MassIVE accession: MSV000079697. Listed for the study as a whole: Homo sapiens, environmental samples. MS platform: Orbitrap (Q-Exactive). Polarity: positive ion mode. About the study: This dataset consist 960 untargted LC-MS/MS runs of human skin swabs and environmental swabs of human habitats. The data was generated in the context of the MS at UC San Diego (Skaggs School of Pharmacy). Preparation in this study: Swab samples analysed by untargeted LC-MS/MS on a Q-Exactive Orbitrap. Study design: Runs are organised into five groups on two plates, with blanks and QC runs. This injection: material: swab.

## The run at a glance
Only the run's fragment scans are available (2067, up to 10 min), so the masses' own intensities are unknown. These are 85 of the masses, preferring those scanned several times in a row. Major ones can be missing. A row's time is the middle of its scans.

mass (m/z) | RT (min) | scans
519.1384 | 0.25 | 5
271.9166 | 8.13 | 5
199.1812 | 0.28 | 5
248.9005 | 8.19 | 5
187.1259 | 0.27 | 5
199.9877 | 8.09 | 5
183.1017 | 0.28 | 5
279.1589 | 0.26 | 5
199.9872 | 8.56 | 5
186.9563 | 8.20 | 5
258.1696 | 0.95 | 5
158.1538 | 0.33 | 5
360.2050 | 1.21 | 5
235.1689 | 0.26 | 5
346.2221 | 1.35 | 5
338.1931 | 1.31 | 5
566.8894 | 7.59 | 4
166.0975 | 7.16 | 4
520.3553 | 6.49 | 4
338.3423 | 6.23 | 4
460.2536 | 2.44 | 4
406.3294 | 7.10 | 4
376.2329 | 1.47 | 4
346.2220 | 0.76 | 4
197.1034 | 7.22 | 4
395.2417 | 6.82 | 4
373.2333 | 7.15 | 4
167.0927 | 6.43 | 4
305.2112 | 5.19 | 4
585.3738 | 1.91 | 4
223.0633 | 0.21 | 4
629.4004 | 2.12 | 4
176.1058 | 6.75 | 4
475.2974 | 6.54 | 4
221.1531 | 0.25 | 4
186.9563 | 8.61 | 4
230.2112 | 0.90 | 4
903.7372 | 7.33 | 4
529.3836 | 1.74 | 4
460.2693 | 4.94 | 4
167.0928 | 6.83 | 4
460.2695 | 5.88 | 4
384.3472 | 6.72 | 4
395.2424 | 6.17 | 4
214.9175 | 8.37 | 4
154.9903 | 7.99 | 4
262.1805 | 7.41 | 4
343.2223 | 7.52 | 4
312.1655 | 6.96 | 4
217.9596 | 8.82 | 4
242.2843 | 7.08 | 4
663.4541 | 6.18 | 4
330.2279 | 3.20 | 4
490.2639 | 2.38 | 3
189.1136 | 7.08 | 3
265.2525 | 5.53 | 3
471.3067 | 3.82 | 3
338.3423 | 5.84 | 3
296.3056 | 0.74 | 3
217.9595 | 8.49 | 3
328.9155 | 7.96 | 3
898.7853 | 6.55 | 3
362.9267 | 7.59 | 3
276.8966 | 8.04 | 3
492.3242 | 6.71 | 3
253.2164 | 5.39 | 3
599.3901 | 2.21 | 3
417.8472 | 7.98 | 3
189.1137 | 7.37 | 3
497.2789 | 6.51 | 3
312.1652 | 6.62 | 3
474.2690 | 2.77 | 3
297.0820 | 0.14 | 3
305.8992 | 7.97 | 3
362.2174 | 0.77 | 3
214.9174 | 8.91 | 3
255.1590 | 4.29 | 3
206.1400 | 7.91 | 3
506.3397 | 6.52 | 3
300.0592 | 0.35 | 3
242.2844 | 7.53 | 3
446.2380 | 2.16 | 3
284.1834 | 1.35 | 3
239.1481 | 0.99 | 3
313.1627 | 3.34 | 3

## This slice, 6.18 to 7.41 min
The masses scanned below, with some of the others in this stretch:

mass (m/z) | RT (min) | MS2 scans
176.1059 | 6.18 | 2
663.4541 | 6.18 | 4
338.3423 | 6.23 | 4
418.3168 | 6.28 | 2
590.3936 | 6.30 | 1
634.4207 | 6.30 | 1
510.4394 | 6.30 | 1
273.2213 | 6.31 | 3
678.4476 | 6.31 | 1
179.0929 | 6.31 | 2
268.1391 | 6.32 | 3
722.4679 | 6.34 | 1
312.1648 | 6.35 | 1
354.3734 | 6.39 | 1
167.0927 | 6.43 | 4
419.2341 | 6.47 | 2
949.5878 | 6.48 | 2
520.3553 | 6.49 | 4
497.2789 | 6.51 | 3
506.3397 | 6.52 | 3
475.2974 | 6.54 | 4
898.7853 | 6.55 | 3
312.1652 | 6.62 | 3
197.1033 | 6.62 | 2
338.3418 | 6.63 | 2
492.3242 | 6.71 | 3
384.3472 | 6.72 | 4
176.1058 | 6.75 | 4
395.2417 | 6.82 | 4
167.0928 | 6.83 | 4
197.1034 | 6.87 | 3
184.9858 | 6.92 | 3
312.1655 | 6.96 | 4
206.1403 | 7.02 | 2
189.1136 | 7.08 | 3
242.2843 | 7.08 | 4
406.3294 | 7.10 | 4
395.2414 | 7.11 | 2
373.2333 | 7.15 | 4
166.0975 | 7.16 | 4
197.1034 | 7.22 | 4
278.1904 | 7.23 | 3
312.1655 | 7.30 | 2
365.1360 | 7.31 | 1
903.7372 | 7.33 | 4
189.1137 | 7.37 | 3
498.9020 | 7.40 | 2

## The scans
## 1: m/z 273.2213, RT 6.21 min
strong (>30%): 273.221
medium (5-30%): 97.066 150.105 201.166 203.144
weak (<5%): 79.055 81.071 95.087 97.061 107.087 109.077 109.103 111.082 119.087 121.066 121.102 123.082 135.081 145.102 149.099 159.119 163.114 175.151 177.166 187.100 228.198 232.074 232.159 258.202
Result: Likely formula C19H28O ([M+H]+, ion C19H29O+).
Peaks: 79.055 = C6H7+; 81.071 = C6H9+; 95.087 = C7H11+; 111.082 = C7H11O+; 121.066 = C8H9O+; 121.102 = C9H13+; 135.081 = C9H11O+; 145.102 = C11H13+; 150.105 = C10H14O+•; 203.144 = C14H19O+; 273.221 = precursor

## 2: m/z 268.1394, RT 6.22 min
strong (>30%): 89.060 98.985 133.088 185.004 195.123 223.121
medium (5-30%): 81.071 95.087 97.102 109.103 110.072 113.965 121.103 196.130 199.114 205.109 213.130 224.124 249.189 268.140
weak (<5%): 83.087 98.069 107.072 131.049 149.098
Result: Tentative composition C10H22NO7+. The call may need more than this one scan.

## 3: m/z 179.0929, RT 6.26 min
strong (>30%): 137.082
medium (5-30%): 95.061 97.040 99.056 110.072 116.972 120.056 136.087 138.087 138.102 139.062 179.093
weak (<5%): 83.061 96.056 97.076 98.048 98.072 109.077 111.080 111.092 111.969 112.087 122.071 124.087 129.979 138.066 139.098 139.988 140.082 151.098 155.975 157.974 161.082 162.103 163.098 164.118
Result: Likely formula C8H10N4O ([M+H]+, ion C8H11N4O+).
Peaks: 95.061 = C5H7N2+; 96.056 = C4H6N3+; 97.040 = C4H5N2O+; 99.056 = C4H7N2O+; 110.072 = C5H8N3+; 120.056 = C6H6N3+; 136.087 = C7H10N3+; 137.082 = C6H9N4+; 139.062 = C5H7N4O+; 179.093 = precursor

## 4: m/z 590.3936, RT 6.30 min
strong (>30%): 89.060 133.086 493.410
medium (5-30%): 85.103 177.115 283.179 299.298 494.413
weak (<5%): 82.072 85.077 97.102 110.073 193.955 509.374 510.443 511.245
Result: Tentative composition C27H60NO10S+.
Peaks: 89.060 = C4H9O2+; 97.102 = C7H13+; 133.086 = C6H13O3+; 177.115 = C11H15NO+•; 283.179 = C15H25NO4+•; 493.410 = C27H57O7+

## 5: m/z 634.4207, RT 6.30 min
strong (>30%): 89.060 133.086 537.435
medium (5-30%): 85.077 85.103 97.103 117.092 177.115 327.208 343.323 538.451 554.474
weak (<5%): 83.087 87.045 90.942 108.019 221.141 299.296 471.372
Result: Likely formula C29H60O11S ([M+NH4]+, ion C29H64NO11S+).
Possible structures for C29H60O11S [M+NH4]+ (probability): CCCCCCCCCCCCCCCOCCOCCOCCOCCOCCOCCOCCOS(=O)(=O)O (in silico), p=0.15; not listed, p=0.85
Peaks: 83.087 = C6H11+; 89.060 = C4H9O2+; 117.092 = C6H13O2+; 133.086 = C6H13O3+; 177.115 = C11H15NO+•; 299.296 = C19H39O2+; 343.323 = C21H43O3+; 471.372 = C27H51O6+; 537.435 = C29H61O8+

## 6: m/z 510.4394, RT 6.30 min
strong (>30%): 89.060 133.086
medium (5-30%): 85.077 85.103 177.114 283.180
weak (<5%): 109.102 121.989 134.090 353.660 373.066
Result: Likely formula C27H56O7 ([M+NH4]+, ion C27H60NO7+). A better scan would help confirm this.
Possible structures for C27H56O7 [M+NH4]+ (probability): CCCCCCCCCCCCCCCOCCOCCOCCOCCOCCOCCO, p=0.37; not listed, p=0.63
Peaks: 109.102 = C8H13+

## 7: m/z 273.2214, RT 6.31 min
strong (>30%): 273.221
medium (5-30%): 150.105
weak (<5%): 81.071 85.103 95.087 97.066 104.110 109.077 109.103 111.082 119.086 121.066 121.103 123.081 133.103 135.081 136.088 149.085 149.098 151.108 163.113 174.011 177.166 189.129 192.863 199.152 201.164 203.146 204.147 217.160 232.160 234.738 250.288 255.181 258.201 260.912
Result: Likely formula C19H28O ([M+H]+, ion C19H29O+).
Peaks: 81.071 = C6H9+; 109.103 = C8H13+; 119.086 = C9H11+; 121.066 = C8H9O+; 123.081 = C8H11O+; 135.081 = C9H11O+; 150.105 = C10H14O+•; 201.164 = C15H21+; 217.160 = C15H21O+; 273.221 = precursor

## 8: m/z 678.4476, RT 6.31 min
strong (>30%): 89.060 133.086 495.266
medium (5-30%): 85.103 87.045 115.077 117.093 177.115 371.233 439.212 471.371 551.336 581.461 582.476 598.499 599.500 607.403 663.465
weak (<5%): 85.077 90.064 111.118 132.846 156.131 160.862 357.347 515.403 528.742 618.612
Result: Likely formula C31H64O12S ([M+NH4]+, ion C31H68NO12S+). Another ion of the same compound would help confirm this.
Peaks: 87.045 = C4H7O2+; 89.060 = C4H9O2+; 115.077 = C6H11O2+; 133.086 = C6H13O3+; 177.115 = C11H15NO+•

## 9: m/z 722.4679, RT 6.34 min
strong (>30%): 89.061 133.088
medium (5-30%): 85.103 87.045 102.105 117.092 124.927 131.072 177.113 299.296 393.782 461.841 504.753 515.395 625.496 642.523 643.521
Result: Fragments with one fitting formula: 117.092 C6H13O2+, 87.045 C4H7O2+.

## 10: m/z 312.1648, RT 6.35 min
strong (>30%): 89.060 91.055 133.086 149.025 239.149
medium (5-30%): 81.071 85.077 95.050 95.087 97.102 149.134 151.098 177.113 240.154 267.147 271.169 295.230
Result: Tentative composition C12H26NO8+. The call may need more than this one scan.
Peaks: 89.060 = C4H9O2+; 91.055 = C7H7+; 95.087 = C7H11+; 97.102 = C7H13+; 133.086 = C6H13O3+; 177.113 = C8H17O4+; 239.149 = C10H23O6+

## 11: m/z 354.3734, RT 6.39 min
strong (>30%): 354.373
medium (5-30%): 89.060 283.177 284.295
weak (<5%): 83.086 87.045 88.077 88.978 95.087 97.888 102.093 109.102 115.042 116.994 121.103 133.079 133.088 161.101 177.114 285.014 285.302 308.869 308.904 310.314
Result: Likely formula C23H47NO ([M+H]+, ion C23H48NO+). Class: Fatty Acyls.
Possible structures for C23H47NO [M+H]+ (probability): N-(3-methylbutyl)octadecanamide, CCCCCCCCCCCCCCCCCC(=O)NCCC(C)C, p=0.07; amylamine-C18:0, CCCCCCCCCCCCCCCCCC(=O)NCCCCC, p=0.05; CCCCCCCCCCCCCCCCCC(=O)NCC(C)CC (in silico), p=0.04; not listed, p=0.84
Peaks: 83.086 = C6H11+; 88.077 = C4H10NO+; 95.087 = C7H11+; 102.093 = C5H12NO+; 109.102 = C8H13+; 284.295 = C18H38NO+; 354.373 = precursor

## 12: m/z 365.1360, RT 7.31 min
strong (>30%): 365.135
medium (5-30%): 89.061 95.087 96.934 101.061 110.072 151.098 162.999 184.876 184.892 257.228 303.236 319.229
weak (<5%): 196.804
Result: Tentative composition C20H22NaO5+. A better scan would help confirm this.

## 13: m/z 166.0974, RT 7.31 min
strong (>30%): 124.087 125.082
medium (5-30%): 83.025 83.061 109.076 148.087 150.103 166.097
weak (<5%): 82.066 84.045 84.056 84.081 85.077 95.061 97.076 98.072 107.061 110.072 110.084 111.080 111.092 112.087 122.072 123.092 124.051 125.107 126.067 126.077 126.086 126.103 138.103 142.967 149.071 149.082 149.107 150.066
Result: Composition C8H12N3O+; not identified further. A better scan would help confirm this.

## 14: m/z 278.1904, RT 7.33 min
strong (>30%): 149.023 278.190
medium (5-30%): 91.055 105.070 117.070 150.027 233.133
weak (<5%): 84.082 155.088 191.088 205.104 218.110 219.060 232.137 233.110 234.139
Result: Composition C20H24N+; not identified further. Some main peaks are unassigned, so the spectrum may be mixed.

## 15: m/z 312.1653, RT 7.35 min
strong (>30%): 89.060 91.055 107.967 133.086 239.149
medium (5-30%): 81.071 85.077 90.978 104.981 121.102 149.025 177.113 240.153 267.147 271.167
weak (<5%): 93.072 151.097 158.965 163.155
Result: Candidate ion formulas, none certain: C12H26NO8+, score 0.66. The first would be C12H22O8 as [M+NH4]+. Under C12H26NO8+: assigned ions: 239.149 C10H23O6+, 177.113 C8H17O4+, 151.097 C6H15O4+, 133.086 C6H13O3+, 121.102 C9H13+, 104.981 C2HO5+, 91.055 C7H7+, 89.060 C4H9O2+, 81.071 C6H9+.

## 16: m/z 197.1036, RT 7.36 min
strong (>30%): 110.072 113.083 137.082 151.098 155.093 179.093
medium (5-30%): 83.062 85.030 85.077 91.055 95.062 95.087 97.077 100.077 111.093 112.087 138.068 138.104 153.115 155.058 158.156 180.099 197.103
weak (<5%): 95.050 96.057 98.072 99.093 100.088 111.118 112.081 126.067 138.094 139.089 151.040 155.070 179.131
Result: Likely formula C8H12N4O2 ([M+H]+, ion C8H13N4O2+).
Peaks: 83.062 = C4H7N2+; 85.077 = C4H9N2+; 96.057 = C4H6N3+; 97.077 = C5H9N2+; 98.072 = C4H8N3+; 99.093 = C5H11N2+; 100.077 = C5H10NO+; 100.088 = C4H10N3+; 110.072 = C5H8N3+; 111.093 = C6H11N2+; 112.087 = C5H10N3+; 113.083 = C4H9N4+; 126.067 = C5H8N3O+; 137.082 = C6H9N4+; 151.098 = C7H11N4+; 153.115 = C7H13N4+; 155.093 = C6H11N4O+; 179.093 = C8H11N4O+; 197.103 = precursor

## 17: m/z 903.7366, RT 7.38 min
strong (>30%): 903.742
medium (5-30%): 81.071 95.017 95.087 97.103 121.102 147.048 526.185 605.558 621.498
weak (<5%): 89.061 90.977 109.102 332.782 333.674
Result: Composition C57H100NaO6+; not identified further. A better scan would help confirm this.

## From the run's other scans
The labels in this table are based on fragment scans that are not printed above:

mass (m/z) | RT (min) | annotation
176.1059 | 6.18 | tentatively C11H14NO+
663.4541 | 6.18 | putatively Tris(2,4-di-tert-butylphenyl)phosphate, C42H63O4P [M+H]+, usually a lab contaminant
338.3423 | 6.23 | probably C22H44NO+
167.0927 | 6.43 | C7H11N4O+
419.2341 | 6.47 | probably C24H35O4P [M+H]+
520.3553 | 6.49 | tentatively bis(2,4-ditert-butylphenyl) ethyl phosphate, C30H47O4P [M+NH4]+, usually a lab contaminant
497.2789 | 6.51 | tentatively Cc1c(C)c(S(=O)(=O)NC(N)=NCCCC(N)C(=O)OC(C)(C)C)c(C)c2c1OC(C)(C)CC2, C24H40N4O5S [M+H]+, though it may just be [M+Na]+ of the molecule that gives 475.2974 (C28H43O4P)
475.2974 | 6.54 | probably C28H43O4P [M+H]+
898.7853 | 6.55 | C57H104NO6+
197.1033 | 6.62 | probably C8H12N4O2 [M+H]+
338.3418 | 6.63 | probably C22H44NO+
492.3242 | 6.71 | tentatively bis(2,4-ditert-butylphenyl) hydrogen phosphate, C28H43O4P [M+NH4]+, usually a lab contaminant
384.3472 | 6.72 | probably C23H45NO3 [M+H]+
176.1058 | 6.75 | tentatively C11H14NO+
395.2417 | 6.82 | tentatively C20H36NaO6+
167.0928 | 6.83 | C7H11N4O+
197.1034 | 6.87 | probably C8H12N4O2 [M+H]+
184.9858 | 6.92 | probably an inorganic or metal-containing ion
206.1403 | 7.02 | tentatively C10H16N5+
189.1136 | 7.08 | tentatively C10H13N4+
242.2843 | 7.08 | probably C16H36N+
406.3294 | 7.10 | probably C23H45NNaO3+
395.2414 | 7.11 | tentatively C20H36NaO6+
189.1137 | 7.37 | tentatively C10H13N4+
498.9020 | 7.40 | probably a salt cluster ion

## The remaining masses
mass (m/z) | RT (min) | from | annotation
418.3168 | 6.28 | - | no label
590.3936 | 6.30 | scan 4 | tentatively C27H60NO10S+, in a PEG-type series, so probably a contaminant
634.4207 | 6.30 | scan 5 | probably C29H60O11S [M+NH4]+, in a PEG-type series, so probably a contaminant
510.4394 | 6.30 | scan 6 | probably C27H56O7 [M+NH4]+
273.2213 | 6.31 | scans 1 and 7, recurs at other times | probably C19H28O [M+H]+ (perhaps background, or a peak's tail)
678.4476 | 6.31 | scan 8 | probably C31H64O12S [M+NH4]+, in a PEG-type series, so probably a contaminant
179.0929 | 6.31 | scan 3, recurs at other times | probably C8H10N4O [M+H]+ (perhaps background, or a peak's tail)
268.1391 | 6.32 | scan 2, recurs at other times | tentatively C10H22NO7+ (perhaps background, or a peak's tail)
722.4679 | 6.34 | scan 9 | no label
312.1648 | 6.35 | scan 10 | tentatively C12H26NO8+
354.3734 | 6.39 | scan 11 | probably C23H47NO [M+H]+
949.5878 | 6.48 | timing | probably [2M+H]+ of the molecule that gives 475.2974 (C28H43O4P)
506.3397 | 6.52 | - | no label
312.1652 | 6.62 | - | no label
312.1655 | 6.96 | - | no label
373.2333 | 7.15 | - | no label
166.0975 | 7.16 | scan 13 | probably C8H12N3O+
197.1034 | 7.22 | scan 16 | probably C8H12N4O2 [M+H]+
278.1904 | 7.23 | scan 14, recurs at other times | probably C20H24N+ (the spectrum may be mixed) (perhaps background, or a peak's tail)
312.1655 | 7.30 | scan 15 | no label
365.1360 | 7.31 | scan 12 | tentatively C20H22NaO5+
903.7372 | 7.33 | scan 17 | probably C57H100NaO6+

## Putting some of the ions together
- At 6.54 min, 2 masses probably come from one molecule, C28H43O4P: 475.2974 [M+H]+ and 949.5878 [2M+H]+.